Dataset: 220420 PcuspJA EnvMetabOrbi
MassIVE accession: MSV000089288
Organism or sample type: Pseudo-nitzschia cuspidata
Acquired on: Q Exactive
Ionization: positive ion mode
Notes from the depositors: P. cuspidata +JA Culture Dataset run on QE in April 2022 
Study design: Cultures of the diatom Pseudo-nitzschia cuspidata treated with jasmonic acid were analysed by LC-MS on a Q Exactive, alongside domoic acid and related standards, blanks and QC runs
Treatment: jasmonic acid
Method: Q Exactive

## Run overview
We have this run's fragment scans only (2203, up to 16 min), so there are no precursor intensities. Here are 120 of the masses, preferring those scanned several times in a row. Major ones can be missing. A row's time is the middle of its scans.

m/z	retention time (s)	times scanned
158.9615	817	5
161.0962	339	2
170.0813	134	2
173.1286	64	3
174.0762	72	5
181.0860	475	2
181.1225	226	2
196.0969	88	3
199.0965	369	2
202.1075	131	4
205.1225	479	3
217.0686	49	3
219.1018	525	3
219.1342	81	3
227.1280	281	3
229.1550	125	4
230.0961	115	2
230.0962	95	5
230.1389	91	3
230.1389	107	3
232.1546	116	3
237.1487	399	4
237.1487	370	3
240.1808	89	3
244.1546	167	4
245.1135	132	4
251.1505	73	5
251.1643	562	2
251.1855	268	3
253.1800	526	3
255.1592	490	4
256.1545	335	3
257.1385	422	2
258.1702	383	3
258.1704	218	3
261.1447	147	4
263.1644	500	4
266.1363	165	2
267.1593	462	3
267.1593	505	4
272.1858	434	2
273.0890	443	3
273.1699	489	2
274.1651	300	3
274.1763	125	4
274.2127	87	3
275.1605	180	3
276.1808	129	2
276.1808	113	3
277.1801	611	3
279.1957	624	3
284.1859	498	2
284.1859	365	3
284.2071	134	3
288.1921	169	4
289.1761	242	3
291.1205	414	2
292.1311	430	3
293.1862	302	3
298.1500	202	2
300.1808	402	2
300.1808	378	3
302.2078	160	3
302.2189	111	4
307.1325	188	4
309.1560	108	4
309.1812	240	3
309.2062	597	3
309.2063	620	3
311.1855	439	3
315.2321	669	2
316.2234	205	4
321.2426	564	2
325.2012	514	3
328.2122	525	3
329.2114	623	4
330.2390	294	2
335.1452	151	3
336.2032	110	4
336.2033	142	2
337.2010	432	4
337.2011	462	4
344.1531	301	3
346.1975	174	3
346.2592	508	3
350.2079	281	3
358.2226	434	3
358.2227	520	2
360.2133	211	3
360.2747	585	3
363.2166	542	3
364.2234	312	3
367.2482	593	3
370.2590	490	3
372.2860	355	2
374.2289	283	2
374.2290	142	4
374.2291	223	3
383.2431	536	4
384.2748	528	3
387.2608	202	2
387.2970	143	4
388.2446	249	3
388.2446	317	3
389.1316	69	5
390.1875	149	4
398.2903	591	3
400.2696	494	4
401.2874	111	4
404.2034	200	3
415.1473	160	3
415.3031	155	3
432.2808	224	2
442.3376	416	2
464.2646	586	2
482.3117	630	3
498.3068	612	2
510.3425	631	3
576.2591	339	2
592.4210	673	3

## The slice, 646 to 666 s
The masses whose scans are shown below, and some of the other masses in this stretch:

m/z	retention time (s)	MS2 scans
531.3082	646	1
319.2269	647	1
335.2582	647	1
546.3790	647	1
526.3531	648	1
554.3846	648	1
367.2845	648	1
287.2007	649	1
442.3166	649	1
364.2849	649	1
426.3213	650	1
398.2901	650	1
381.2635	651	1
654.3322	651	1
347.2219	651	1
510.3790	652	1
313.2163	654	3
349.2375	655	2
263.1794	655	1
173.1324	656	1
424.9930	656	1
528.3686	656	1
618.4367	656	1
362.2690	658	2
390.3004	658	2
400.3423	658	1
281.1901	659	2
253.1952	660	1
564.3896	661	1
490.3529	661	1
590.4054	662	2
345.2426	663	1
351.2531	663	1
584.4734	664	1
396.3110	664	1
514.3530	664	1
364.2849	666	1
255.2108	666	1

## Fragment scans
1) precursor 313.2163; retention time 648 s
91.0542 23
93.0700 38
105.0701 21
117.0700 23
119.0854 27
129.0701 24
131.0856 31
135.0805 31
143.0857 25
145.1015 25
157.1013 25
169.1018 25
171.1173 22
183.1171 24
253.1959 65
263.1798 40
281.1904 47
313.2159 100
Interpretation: The ion is C21H29O2+. Confidence 1.00.
Peak formulas, by exact mass: 91.0542 C7H7+ | 93.0700 C7H9+ | 105.0701 C8H9+ | 117.0700 C9H9+ | 119.0854 C9H11+ | 129.0701 C10H9+ | 131.0856 C10H11+ | 135.0805 C9H11O+ | 143.0857 C11H11+ | 145.1015 C11H13+ | 157.1013 C12H13+ | 169.1018 C13H13+ | 171.1173 C13H15+ | 183.1171 C14H15+ | 253.1959 C19H25+ loss of C2H4O2 | 263.1798 C20H23+ | 281.1904 C20H25O+ loss of CH4O | 313.2159 precursor

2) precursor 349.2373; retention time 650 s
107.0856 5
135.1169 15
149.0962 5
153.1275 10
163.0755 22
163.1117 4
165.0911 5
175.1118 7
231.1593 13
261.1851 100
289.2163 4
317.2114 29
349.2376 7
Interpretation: The ion is C21H33O4+. Confidence 1.00.
Peak formulas, by exact mass: 107.0856 C8H11+ | 135.1169 C10H15+ | 149.0962 C10H13O+ | 153.1275 C10H17O+ | 163.0755 C10H11O2+ | 163.1117 C11H15O+ | 165.0911 C10H13O2+ | 175.1118 C12H15O+ | 231.1593 C12H23O4+ | 261.1851 C17H25O2+ loss of C4H8O2 | 289.2163 C19H29O2+ loss of C2H4O2 | 317.2114 C20H29O3+ loss of CH4O | 349.2376 precursor

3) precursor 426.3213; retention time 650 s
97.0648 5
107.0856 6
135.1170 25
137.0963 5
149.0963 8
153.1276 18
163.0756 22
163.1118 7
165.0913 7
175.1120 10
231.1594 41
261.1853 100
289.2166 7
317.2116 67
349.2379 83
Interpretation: Tentative composition C24H44NO5+. Confidence 0.65.
Peak formulas, by exact mass: 97.0648 C6H9O+ | 107.0856 C8H11+ | 135.1170 C10H15+ | 137.0963 C9H13O+ | 149.0963 C10H13O+ | 153.1276 C10H17O+ | 163.0756 C10H11O2+ | 163.1118 C11H15O+ | 165.0913 C10H13O2+ | 175.1120 C12H15O+ | 231.1594 C12H23O4+ | 349.2379 C21H33O4+

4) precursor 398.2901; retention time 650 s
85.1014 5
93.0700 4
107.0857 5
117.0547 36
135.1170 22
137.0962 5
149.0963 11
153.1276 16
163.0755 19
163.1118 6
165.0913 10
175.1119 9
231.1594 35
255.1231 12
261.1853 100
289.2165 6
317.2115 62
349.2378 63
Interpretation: Ion C22H40NO5+, likely [M+NH4]+ of C22H36O5; structure open. Confidence 0.94.
Peak formulas, by exact mass: 85.1014 C6H13+ | 93.0700 C7H9+ | 107.0857 C8H11+ | 117.0547 C5H9O3+ | 135.1170 C10H15+ | 137.0962 C9H13O+ | 149.0963 C10H13O+ | 153.1276 C10H17O+ | 163.0755 C10H11O2+ | 163.1118 C11H15O+ | 165.0913 C10H13O2+ | 175.1119 C12H15O+ | 231.1594 C12H23O4+ | 255.1231 C13H19O5+ | 289.2165 C19H29O2+ | 317.2115 C20H29O3+ | 349.2378 C21H33O4+

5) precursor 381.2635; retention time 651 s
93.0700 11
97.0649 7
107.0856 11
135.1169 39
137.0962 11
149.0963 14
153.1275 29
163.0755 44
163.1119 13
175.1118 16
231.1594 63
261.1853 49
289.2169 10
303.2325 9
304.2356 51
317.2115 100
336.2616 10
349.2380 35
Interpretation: Appears at about the same time as scan 4, and together they fit one molecule, C22H36O5, as [M+NH4]+ there and [M+H]+ here. That would make the ion C22H37O5+.
Peak formulas, by exact mass: 93.0700 C7H9+ | 97.0649 C6H9O+ | 107.0856 C8H11+ | 135.1169 C10H15+ | 137.0962 C9H13O+ | 149.0963 C10H13O+ | 153.1275 C10H17O+ | 163.0755 C10H11O2+ | 163.1119 C11H15O+ | 175.1118 C12H15O+ | 231.1594 C12H23O4+ | 261.1853 C17H25O2+ | 289.2169 C19H29O2+ loss of C3H8O3 | 303.2325 C20H31O2+ loss of C2H6O3 | 317.2115 C20H29O3+ | 349.2380 C21H33O4+ loss of CH4O

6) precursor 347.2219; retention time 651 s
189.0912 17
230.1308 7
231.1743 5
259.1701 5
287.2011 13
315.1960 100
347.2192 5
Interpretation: Ion C21H31O4+, likely [M+H]+ of C21H30O4; structure open. Confidence 0.91.
Candidates for C21H30O4 [M+H]+, with the chance of each: CCC1(C)CC(=O)C2=C(C1)C(=O)CC1C(C)(C(=O)OC)CCCC21C, p=8% | COC(=O)C1=CC23CC(C)CCC2C2(C)CCC(C(C)C)C(=O)C12O3, p=6% | something else, p=86%
Peak formulas, by exact mass: 189.0912 C12H13O2+ | 231.1743 C16H23O+ | 259.1701 C17H23O2+ loss of C4H8O2 | 287.2011 C19H27O2+ loss of C2H4O2 | 315.1960 C20H27O3+ loss of CH4O | 347.2192 precursor

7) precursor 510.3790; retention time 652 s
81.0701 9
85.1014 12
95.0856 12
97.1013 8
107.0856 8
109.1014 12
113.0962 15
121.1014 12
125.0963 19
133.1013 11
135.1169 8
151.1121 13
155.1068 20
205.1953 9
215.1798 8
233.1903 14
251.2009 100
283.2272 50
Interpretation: The ion is C29H52NO6+. Confidence 0.96.
Peak formulas, by exact mass: 81.0701 C6H9+ | 85.1014 C6H13+ | 95.0856 C7H11+ | 97.1013 C7H13+ | 107.0856 C8H11+ | 109.1014 C8H13+ | 113.0962 C7H13O+ | 125.0963 C8H13O+ | 135.1169 C10H15+ | 151.1121 C10H15O+ | 155.1068 C9H15O2+ | 205.1953 C15H25+ | 215.1798 C16H23+ | 233.1903 C16H25O+ | 251.2009 C16H27O2+ | 283.2272 C17H31O3+

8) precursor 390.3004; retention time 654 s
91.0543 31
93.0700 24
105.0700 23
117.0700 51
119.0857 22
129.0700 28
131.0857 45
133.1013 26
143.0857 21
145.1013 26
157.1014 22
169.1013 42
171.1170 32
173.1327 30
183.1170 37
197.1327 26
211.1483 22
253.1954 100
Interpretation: Tentative composition C24H40NO3+. Confidence 0.84.
Peak formulas, by exact mass: 91.0543 C7H7+ | 93.0700 C7H9+ | 105.0700 C8H9+ | 117.0700 C9H9+ | 119.0857 C9H11+ | 129.0700 C10H9+ | 131.0857 C10H11+ | 143.0857 C11H11+ | 145.1013 C11H13+ | 157.1014 C12H13+ | 169.1013 C13H13+ | 171.1170 C13H15+ | 173.1327 C13H17+ | 183.1170 C14H15+ | 197.1327 C15H17+ | 211.1483 C16H19+

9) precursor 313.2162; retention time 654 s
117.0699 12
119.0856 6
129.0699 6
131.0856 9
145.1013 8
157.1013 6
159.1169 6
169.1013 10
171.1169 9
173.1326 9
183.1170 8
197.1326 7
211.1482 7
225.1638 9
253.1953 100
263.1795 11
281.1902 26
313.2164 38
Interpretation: The ion is C21H29O2+. A better scan would help confirm this. Confidence 0.98.
Peak formulas, by exact mass: 117.0699 C9H9+ | 119.0856 C9H11+ | 129.0699 C10H9+ | 131.0856 C10H11+ | 145.1013 C11H13+ | 157.1013 C12H13+ | 159.1169 C12H15+ | 169.1013 C13H13+ | 171.1169 C13H15+ | 173.1326 C13H17+ | 183.1170 C14H15+ | 197.1326 C15H17+ | 211.1482 C16H19+ | 225.1638 C17H21+ loss of C4H8O2 | 253.1953 C19H25+ loss of C2H4O2 | 263.1795 C20H23+ | 281.1902 C20H25O+ loss of CH4O | 313.2164 precursor

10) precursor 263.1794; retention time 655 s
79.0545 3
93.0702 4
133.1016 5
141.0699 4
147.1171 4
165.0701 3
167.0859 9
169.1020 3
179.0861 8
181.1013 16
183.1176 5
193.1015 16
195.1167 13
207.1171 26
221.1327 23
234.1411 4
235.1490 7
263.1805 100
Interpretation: Tentative composition C20H23+. Confidence 0.80.
Peak formulas, by exact mass: 79.0545 C6H7+ | 93.0702 C7H9+ | 141.0699 C11H9+ | 147.1171 C11H15+ | 165.0701 C13H9+ loss of C7H14 | 167.0859 C13H11+ loss of C7H12 | 169.1020 C13H13+ loss of C7H10 | 179.0861 C14H11+ loss of C6H12 | 181.1013 C14H13+ loss of C6H10 | 183.1176 C14H15+ loss of C6H8 | 193.1015 C15H13+ loss of C5H10 | 195.1167 C15H15+ loss of C5H8 | 207.1171 C16H15+ loss of C4H8 | 221.1327 C17H17+ loss of C3H6 | 234.1411 C18H18+• | 235.1490 C18H19+ loss of C2H4 | 263.1805 precursor

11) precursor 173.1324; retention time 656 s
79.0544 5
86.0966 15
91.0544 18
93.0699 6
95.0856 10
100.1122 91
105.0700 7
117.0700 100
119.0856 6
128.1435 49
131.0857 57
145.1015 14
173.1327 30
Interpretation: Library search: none. No confident formula. Precursor loses C2H4 to 145.1015, C3H6 to 131.0857, C4H8 to 117.0700, C6H6 to 95.0856. Small ions: 145.1015 C11H13+, 131.0857 C10H11+, 119.0856 C9H11+, 117.0700 C9H9+, 105.0700 C8H9+, 95.0856 C7H11+, 93.0699 C7H9+, 91.0544 C7H7+, 79.0544 C6H7+. Possible markers: 91.0544 (benzyl or tropylium).

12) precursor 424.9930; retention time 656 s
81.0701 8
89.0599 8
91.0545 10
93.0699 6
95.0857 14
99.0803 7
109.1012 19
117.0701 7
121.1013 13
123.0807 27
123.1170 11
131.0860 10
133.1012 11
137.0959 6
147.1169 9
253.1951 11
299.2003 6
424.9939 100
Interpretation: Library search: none. Ranked ion formulas (unconfirmed): C22H15BrClO2+ 0.21. Small ions: 147.1169 C11H15+, 137.0959 C9H13O+, 131.0860 C10H11+, 123.1170 C9H15+, 117.0701 C9H9+, 109.1012 C8H13+, 99.0803 C6H11O+, 95.0857 C7H11+, 93.0699 C7H9+, 91.0545 C7H7+, 89.0599 C4H9O2+, 81.0701 C6H9+. Possible markers: 91.0545 (benzyl or tropylium), 89.0599 (polyethylene glycol unit).

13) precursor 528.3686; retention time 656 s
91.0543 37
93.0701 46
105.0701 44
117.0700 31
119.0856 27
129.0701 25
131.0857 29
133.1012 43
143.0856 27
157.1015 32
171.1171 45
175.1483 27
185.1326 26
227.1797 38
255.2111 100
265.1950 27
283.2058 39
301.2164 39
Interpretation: The ion is C32H50NO5+. Confidence 0.98.
Peak formulas, by exact mass: 91.0543 C7H7+ | 93.0701 C7H9+ | 105.0701 C8H9+ | 117.0700 C9H9+ | 119.0856 C9H11+ | 129.0701 C10H9+ | 131.0857 C10H11+ | 143.0856 C11H11+ | 157.1015 C12H13+ | 171.1171 C13H15+ | 175.1483 C13H19+ | 185.1326 C14H17+ | 227.1797 C17H23+ | 255.2111 C19H27+ | 265.1950 C20H25+ | 283.2058 C20H27O+ | 301.2164 C20H29O2+

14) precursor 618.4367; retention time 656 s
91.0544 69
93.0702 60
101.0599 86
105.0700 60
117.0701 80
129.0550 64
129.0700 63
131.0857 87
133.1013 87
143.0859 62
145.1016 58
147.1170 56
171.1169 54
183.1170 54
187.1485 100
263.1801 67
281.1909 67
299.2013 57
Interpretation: Tentative composition C36H60NO7+. Confidence 0.86.
Peak formulas, by exact mass: 91.0544 C7H7+ | 93.0702 C7H9+ | 101.0599 C5H9O2+ | 105.0700 C8H9+ | 117.0701 C9H9+ | 129.0550 C6H9O3+ | 129.0700 C10H9+ | 131.0857 C10H11+ | 143.0859 C11H11+ | 145.1016 C11H13+ | 147.1170 C11H15+ | 171.1169 C13H15+ | 183.1170 C14H15+ | 187.1485 C14H19+ | 263.1801 C20H23+ | 281.1909 C20H25O+ | 299.2013 C20H27O2+

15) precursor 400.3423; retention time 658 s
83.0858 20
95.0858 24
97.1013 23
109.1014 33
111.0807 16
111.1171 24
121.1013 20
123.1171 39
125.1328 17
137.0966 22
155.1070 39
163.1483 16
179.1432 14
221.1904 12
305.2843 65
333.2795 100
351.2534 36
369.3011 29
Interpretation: The ion is C23H46NO4+. Confidence 1.00.
Peak formulas, by exact mass: 83.0858 C6H11+ | 95.0858 C7H11+ | 97.1013 C7H13+ | 109.1014 C8H13+ | 111.0807 C7H11O+ | 111.1171 C8H15+ | 123.1171 C9H15+ | 125.1328 C9H17+ | 137.0966 C9H13O+ | 155.1070 C9H15O2+ | 163.1483 C12H19+ | 179.1432 C12H19O+ | 305.2843 C21H37O+ | 333.2795 C22H37O2+ | 369.3011 C22H41O4+ loss of CH5N

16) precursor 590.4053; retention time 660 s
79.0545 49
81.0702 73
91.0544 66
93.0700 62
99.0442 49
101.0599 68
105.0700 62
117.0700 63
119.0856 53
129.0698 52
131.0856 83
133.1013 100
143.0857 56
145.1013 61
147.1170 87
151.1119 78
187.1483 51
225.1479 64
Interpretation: Ion C34H56NO7+, likely [M+NH4]+ of C34H52O7; structure open. Confidence 0.96.
Peak formulas, by exact mass: 79.0545 C6H7+ | 81.0702 C6H9+ | 91.0544 C7H7+ | 93.0700 C7H9+ | 99.0442 C5H7O2+ | 101.0599 C5H9O2+ | 105.0700 C8H9+ | 117.0700 C9H9+ | 119.0856 C9H11+ | 129.0698 C10H9+ | 131.0856 C10H11+ | 143.0857 C11H11+ | 145.1013 C11H13+ | 147.1170 C11H15+ | 151.1119 C10H15O+ | 187.1483 C14H19+ | 225.1479 C13H21O3+

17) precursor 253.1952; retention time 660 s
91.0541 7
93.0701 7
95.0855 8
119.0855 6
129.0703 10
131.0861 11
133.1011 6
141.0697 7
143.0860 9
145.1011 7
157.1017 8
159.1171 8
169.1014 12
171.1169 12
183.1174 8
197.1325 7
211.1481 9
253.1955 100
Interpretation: The ion is C19H25+. Confidence 1.00.
Peak formulas, by exact mass: 91.0541 C7H7+ | 93.0701 C7H9+ | 95.0855 C7H11+ | 119.0855 C9H11+ | 129.0703 C10H9+ | 131.0861 C10H11+ | 141.0697 C11H9+ | 143.0860 C11H11+ | 145.1011 C11H13+ | 157.1017 C12H13+ loss of C7H12 | 159.1171 C12H15+ loss of C7H10 | 169.1014 C13H13+ loss of C6H12 | 171.1169 C13H15+ loss of C6H10 | 183.1174 C14H15+ loss of C5H10 | 197.1325 C15H17+ loss of C4H8 | 211.1481 C16H19+ loss of C3H6 | 253.1955 precursor

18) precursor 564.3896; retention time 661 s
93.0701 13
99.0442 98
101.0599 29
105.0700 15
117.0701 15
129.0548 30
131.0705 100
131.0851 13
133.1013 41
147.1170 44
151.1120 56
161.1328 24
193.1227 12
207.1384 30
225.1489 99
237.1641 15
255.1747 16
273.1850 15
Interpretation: Tentative composition C32H54NO7+. Confidence 0.81.
Peak formulas, by exact mass: 93.0701 C7H9+ | 99.0442 C5H7O2+ | 101.0599 C5H9O2+ | 105.0700 C8H9+ | 117.0701 C9H9+ | 129.0548 C6H9O3+ | 131.0705 C6H11O3+ | 131.0851 C10H11+ | 147.1170 C11H15+ | 151.1120 C10H15O+ | 161.1328 C12H17+ | 193.1227 C12H17O2+ | 207.1384 C13H19O2+ | 225.1489 C13H21O3+ | 237.1641 C18H21+ | 255.1747 C18H23O+ | 273.1850 C18H25O2+

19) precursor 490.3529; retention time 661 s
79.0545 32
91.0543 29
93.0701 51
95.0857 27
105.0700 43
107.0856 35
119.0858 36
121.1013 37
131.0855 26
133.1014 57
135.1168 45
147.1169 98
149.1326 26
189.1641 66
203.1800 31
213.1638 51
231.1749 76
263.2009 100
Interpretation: Tentative composition C29H48NO5+. Confidence 0.85.
Peak formulas, by exact mass: 79.0545 C6H7+ | 91.0543 C7H7+ | 93.0701 C7H9+ | 95.0857 C7H11+ | 105.0700 C8H9+ | 107.0856 C8H11+ | 119.0858 C9H11+ | 131.0855 C10H11+ | 135.1168 C10H15+ | 147.1169 C11H15+ | 149.1326 C11H17+ | 189.1641 C14H21+ | 203.1800 C15H23+ | 213.1638 C16H21+ | 231.1749 C16H23O+ | 263.2009 C17H27O2+

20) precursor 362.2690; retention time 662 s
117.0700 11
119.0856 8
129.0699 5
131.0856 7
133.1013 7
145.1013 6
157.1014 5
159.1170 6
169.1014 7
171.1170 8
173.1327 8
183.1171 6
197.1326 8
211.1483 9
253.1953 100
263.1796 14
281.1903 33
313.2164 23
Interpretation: Ion C22H36NO3+, likely [M+NH4]+ of C22H32O3; structure open. Confidence 0.85.
Peak formulas, by exact mass: 117.0700 C9H9+ | 119.0856 C9H11+ | 129.0699 C10H9+ | 131.0856 C10H11+ | 145.1013 C11H13+ | 157.1014 C12H13+ | 159.1170 C12H15+ | 169.1014 C13H13+ | 171.1170 C13H15+ | 173.1327 C13H17+ | 183.1171 C14H15+ | 197.1326 C15H17+ | 253.1953 C19H25+ | 263.1796 C20H23+ | 281.1903 C20H25O+ | 313.2164 C21H29O2+

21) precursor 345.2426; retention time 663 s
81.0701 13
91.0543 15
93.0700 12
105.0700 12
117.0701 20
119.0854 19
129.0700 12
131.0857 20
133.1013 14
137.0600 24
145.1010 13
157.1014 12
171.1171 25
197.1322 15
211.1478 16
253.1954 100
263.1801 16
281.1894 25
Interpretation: Elutes with scan 20, and together they fit one molecule, C22H32O3, as [M+NH4]+ there and [M+H]+ here. So this ion is probably C22H33O3+.
Peak formulas, by exact mass: 81.0701 C6H9+ | 91.0543 C7H7+ | 93.0700 C7H9+ | 105.0700 C8H9+ | 117.0701 C9H9+ | 119.0854 C9H11+ | 129.0700 C10H9+ | 131.0857 C10H11+ | 137.0600 C8H9O2+ | 145.1010 C11H13+ | 157.1014 C12H13+ | 171.1171 C13H15+ | 197.1322 C15H17+ | 211.1478 C16H19+ | 253.1954 C19H25+ loss of C3H8O3 | 263.1801 C20H23+ | 281.1894 C20H25O+

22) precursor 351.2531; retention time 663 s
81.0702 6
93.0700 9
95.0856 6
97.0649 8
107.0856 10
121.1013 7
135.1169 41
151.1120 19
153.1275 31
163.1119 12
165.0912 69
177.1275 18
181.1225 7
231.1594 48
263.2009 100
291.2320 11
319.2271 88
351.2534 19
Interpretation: The ion is C21H35O4+. Confidence 0.97.
Peak formulas, by exact mass: 81.0702 C6H9+ | 93.0700 C7H9+ | 95.0856 C7H11+ | 97.0649 C6H9O+ | 107.0856 C8H11+ | 135.1169 C10H15+ | 151.1120 C10H15O+ | 153.1275 C10H17O+ | 163.1119 C11H15O+ | 165.0912 C10H13O2+ | 177.1275 C12H17O+ | 181.1225 C11H17O2+ | 231.1594 C12H23O4+ | 263.2009 C17H27O2+ loss of C4H8O2 | 291.2320 C19H31O2+ loss of C2H4O2 | 319.2271 C20H31O3+ loss of CH4O | 351.2534 precursor

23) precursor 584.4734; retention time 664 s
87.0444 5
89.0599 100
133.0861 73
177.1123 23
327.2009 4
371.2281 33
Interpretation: [M+NH4]+ of C30H62O9; a weak lead is CCCCCCCCCCCCCCOCCOCCOCCOCCOCCOCCOCCOCCO or something close to it. Confidence 0.59.
Peak formulas, by exact mass: 87.0444 C4H7O2+ | 89.0599 C4H9O2+ | 177.1123 C8H17O4+ | 327.2009 C14H31O8+ | 371.2281 C16H35O9+

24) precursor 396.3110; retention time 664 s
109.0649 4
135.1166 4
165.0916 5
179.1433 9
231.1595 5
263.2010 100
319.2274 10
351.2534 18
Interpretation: The ion is C23H42NO4+. Confidence 0.92.
Peak formulas, by exact mass: 109.0649 C7H9O+ | 135.1166 C10H15+ | 165.0916 C10H13O2+ | 179.1433 C12H19O+ | 231.1595 C12H23O4+ | 263.2010 C17H27O2+ | 319.2274 C20H31O3+ | 351.2534 C21H35O4+ loss of C2H7N

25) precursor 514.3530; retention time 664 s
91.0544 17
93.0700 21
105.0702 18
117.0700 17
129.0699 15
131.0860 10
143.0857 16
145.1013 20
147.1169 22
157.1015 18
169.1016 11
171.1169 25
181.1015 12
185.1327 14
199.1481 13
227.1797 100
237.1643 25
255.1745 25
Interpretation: Tentative composition C31H48NO5+. Confidence 0.81.
Peak formulas, by exact mass: 91.0544 C7H7+ | 93.0700 C7H9+ | 105.0702 C8H9+ | 117.0700 C9H9+ | 129.0699 C10H9+ | 131.0860 C10H11+ | 143.0857 C11H11+ | 145.1013 C11H13+ | 147.1169 C11H15+ | 157.1015 C12H13+ | 169.1016 C13H13+ | 171.1169 C13H15+ | 181.1015 C14H13+ | 185.1327 C14H17+ | 199.1481 C15H19+ | 227.1797 C17H23+ | 237.1643 C18H21+ | 255.1745 C18H23O+

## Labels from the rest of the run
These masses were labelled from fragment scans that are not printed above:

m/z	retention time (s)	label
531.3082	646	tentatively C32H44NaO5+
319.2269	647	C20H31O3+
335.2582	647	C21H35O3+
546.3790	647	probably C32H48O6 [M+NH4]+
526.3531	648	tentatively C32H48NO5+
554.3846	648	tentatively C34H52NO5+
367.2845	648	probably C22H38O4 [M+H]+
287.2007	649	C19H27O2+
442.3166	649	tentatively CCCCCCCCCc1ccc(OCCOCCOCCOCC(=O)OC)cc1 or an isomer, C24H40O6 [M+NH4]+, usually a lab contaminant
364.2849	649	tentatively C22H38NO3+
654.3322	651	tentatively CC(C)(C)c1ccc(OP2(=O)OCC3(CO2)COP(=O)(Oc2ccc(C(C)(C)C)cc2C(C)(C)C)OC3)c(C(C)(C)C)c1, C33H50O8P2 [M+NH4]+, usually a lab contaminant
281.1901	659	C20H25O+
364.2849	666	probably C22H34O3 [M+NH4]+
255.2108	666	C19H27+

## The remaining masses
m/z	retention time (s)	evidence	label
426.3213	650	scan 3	tentatively C24H44NO5+
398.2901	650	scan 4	probably C22H36O5 [M+NH4]+
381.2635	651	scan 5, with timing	probably [M+H]+ of the molecule that gives 398.2901 (C22H36O5)
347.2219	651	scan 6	probably C21H30O4 [M+H]+
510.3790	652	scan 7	C29H52NO6+
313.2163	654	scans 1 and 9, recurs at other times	C21H29O2+ (perhaps background, or a peak's tail)
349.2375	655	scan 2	C21H33O4+
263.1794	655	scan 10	tentatively C20H23+
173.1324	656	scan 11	unassigned
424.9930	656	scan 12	unassigned
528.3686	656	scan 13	C32H50NO5+
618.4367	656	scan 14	tentatively C36H60NO7+
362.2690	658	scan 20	probably C22H32O3 [M+NH4]+
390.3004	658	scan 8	tentatively C24H40NO3+
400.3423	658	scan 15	C23H46NO4+
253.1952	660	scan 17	C19H25+
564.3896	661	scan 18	tentatively C32H54NO7+
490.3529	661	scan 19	tentatively C29H48NO5+
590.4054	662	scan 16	probably C34H52O7 [M+NH4]+
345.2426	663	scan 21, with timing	probably [M+H]+ of the molecule that gives 362.2690 (C22H32O3)
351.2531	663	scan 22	C21H35O4+
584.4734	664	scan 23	tentatively CCCCCCCCCCCCCCOCCOCCOCCOCCOCCOCCOCCOCCO or an isomer, C30H62O9 [M+NH4]+, usually a lab contaminant
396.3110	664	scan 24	C23H42NO4+
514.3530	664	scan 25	tentatively C31H48NO5+

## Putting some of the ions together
- At 650 s, 2 masses probably come from one molecule, C22H36O5: 398.2901 [M+NH4]+ and 381.2635 [M+H]+.
- At 658 s, 2 masses probably come from one molecule, C22H32O3: 362.2690 [M+NH4]+ and 345.2426 [M+H]+.